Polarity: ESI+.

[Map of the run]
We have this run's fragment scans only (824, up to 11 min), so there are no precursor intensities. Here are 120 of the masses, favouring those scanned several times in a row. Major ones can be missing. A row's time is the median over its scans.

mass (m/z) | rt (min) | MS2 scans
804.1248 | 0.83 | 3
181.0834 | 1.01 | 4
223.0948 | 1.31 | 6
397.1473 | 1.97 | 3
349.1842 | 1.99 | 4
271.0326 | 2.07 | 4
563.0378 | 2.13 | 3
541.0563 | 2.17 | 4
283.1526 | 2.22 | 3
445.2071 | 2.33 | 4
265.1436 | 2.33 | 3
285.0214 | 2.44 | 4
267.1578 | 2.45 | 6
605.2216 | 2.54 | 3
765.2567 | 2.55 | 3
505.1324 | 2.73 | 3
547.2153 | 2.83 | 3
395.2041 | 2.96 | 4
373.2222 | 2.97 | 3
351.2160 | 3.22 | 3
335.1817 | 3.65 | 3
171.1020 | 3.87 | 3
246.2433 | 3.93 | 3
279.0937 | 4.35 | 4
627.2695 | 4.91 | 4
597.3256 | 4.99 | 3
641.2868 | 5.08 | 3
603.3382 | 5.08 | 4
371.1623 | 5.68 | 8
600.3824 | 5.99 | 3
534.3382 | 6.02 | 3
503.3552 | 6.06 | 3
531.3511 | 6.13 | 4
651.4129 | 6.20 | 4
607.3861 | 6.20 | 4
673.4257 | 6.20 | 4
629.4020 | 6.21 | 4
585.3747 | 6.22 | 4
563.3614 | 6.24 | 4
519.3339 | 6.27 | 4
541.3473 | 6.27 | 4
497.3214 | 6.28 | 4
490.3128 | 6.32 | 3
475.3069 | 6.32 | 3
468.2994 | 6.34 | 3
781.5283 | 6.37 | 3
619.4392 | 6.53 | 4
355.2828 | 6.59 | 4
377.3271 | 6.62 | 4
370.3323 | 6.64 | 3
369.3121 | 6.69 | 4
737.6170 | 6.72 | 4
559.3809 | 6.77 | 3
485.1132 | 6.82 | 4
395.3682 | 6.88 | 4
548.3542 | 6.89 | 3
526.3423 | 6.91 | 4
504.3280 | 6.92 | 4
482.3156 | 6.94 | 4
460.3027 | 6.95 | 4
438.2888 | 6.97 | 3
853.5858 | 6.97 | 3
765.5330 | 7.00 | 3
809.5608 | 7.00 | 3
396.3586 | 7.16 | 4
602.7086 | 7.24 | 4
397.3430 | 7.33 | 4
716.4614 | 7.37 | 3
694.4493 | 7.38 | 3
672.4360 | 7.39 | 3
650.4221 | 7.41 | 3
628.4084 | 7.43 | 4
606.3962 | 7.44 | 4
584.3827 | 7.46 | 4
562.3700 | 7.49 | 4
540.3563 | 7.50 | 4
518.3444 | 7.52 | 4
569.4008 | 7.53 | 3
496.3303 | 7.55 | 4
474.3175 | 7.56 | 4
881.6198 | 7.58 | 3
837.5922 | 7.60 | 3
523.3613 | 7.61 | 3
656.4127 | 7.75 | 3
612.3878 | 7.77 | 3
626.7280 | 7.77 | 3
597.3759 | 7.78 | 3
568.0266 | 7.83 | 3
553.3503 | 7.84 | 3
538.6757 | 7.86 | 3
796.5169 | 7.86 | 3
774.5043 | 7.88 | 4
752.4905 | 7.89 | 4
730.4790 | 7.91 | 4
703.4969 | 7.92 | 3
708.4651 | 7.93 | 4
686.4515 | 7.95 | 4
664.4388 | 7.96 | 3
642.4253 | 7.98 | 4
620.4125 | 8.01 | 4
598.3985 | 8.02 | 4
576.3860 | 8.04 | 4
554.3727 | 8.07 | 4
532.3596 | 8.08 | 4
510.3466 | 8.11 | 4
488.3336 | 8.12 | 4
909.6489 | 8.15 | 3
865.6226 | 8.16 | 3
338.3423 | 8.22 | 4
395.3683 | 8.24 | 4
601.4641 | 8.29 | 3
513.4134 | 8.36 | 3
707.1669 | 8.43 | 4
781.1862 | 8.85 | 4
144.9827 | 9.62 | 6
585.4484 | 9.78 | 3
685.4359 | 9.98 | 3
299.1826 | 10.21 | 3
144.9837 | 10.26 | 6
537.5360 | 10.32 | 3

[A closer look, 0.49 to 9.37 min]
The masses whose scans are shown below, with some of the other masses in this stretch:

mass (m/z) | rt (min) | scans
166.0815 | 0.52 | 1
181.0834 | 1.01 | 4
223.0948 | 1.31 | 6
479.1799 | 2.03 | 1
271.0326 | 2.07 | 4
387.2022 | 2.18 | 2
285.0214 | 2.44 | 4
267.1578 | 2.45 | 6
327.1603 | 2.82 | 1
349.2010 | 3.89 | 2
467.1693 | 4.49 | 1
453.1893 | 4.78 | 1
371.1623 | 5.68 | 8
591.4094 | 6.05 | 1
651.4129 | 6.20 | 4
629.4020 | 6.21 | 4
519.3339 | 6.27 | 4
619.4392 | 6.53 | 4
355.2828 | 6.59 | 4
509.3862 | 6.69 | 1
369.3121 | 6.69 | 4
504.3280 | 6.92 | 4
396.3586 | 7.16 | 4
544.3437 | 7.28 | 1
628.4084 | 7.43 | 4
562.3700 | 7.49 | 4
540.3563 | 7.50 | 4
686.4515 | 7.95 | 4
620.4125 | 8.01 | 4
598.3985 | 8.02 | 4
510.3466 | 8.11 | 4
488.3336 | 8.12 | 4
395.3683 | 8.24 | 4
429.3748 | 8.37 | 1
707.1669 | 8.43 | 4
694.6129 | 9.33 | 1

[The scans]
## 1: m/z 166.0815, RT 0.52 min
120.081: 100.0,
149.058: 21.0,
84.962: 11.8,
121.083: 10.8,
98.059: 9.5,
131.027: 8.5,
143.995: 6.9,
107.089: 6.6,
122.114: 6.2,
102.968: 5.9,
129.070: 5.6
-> Unknown.

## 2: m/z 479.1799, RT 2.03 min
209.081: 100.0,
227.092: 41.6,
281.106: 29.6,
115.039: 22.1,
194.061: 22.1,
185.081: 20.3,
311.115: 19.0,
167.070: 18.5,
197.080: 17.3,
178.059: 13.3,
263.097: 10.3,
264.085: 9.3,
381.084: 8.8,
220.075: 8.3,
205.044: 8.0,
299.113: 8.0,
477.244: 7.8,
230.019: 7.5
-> Ranked ion formulas (unconfirmed): C18H31N4O9S+, score 0.08. By mass alone: 167.070 C9H11O3+, 115.039 C5H7O3+.

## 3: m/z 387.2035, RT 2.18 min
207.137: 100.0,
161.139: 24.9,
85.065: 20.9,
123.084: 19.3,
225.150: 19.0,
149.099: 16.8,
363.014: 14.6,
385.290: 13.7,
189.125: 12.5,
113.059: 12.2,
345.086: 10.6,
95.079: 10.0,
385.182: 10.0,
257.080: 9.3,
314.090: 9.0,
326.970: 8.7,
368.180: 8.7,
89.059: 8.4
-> Losses from the precursor: C6H10O5 to 225.150. By mass alone: 161.139 C6H17N4O+, 89.059 C4H9O2+, 85.065 C5H9O+.

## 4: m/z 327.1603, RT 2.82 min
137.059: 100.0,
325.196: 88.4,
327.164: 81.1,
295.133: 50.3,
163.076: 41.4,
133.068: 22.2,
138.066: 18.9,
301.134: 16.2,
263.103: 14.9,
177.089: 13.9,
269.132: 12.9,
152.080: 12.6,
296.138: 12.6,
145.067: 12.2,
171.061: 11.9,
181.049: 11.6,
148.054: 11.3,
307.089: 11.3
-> Losses from the precursor: CH4O to 295.133. By mass alone: 138.066 C6H8N3O+.

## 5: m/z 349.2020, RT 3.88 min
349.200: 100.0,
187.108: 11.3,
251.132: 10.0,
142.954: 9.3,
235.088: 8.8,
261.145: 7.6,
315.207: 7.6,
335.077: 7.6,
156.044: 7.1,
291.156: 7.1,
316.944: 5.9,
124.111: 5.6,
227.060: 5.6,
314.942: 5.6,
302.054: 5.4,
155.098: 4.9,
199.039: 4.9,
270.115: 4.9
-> Best ion formula, uncertain: C20H29O5+. A better scan would help confirm this.

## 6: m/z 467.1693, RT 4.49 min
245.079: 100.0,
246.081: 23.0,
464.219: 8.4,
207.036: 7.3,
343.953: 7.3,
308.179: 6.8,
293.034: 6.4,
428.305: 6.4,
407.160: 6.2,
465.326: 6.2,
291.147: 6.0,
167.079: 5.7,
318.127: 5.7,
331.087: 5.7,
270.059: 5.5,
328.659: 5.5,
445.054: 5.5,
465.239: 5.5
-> Best ion formula, uncertain: C24H28NaO8+. A better scan would help confirm this. Estimated probability 0.68.
Assigned peaks: 245.079: C14H13O4+

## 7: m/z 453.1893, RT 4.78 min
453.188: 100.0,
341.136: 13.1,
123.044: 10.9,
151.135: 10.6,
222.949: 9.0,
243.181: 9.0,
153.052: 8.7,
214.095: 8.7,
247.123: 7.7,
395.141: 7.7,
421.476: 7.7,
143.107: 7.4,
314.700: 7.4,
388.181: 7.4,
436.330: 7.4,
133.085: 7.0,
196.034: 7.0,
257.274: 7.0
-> Best ion formula, uncertain: C24H30NaO7+. This ion alone may not settle the call.

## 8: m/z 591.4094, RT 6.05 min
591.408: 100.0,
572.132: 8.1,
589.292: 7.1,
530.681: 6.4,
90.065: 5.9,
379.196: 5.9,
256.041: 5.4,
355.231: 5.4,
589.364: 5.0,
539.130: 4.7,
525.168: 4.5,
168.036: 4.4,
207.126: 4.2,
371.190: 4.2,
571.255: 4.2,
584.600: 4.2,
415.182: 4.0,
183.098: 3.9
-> Best ion formula, uncertain: C29H60NaO10+. This ion alone may not settle the call.

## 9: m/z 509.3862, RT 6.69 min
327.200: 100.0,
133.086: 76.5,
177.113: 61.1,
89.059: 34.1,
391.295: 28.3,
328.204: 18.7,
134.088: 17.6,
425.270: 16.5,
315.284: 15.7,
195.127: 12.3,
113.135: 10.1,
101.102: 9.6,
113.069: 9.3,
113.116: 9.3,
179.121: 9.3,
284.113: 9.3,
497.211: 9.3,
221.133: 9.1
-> By mass alone: 133.086 C6H13O3+, 89.059 C4H9O2+.

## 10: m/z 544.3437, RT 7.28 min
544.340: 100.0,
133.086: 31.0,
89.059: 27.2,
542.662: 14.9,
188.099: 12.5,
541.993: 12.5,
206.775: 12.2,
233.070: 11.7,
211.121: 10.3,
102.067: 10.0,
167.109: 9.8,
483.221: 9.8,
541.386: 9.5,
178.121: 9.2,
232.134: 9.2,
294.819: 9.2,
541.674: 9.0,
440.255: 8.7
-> By mass alone: 133.086 C6H13O3+, 89.059 C4H9O2+.

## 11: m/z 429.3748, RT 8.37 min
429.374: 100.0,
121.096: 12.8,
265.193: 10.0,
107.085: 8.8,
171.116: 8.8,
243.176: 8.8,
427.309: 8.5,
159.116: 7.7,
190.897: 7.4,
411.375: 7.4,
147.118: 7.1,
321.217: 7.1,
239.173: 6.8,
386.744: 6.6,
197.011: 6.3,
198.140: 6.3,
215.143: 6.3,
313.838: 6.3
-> Best ion formula, uncertain: C29H49O2+. A better scan would help confirm this.

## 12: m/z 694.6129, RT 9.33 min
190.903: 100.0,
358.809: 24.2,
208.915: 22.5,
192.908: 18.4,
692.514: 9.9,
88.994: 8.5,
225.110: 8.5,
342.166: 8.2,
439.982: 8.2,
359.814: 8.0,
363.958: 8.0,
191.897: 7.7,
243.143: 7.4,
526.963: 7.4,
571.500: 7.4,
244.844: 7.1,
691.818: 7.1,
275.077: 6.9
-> Reads as inorganic or metal-containing ion. Estimated probability 0.65.

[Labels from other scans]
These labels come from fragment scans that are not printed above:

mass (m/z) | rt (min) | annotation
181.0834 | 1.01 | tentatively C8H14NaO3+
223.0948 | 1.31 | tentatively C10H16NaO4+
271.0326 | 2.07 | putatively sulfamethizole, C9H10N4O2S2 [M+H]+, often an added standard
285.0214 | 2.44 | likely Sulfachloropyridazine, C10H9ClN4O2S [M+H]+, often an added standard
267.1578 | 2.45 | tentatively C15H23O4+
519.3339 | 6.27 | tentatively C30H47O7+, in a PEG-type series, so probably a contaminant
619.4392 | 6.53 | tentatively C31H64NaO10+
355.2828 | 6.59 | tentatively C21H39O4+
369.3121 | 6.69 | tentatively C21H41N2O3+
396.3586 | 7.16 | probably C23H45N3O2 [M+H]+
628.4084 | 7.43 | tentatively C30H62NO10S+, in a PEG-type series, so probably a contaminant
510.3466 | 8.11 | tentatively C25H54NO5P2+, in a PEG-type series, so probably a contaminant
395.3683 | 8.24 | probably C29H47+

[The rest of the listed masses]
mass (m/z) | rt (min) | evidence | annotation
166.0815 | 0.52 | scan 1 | not assigned
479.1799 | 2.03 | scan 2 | not assigned
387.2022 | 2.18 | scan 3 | not assigned
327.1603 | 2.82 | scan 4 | not assigned
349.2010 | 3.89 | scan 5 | tentatively C20H29O5+
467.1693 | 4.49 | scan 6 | tentatively C24H28NaO8+
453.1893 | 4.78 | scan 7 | tentatively C24H30NaO7+
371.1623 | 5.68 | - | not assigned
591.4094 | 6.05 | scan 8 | tentatively C29H60NaO10+
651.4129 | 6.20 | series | probably an ethoxylated polymer, one of a series with steps of C2H4O
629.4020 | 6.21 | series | probably an ethoxylated polymer, one of a series with steps of C2H4O
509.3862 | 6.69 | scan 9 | not assigned
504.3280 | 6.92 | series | probably an ethoxylated polymer, one of a series with steps of C2H4O
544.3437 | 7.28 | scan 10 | not assigned
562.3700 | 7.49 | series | probably an ethoxylated polymer, one of a series with steps of C2H4O
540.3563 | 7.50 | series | probably an ethoxylated polymer, one of a series with steps of C2H4O
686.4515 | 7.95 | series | probably an ethoxylated polymer, one of a series with steps of C2H4O
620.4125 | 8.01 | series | probably an ethoxylated polymer, one of a series with steps of C2H4O
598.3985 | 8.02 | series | probably an ethoxylated polymer, one of a series with steps of C2H4O
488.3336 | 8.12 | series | probably an ethoxylated polymer, one of a series with steps of C2H4O
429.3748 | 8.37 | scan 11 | tentatively C29H49O2+
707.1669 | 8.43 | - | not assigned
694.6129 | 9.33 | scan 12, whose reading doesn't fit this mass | not assigned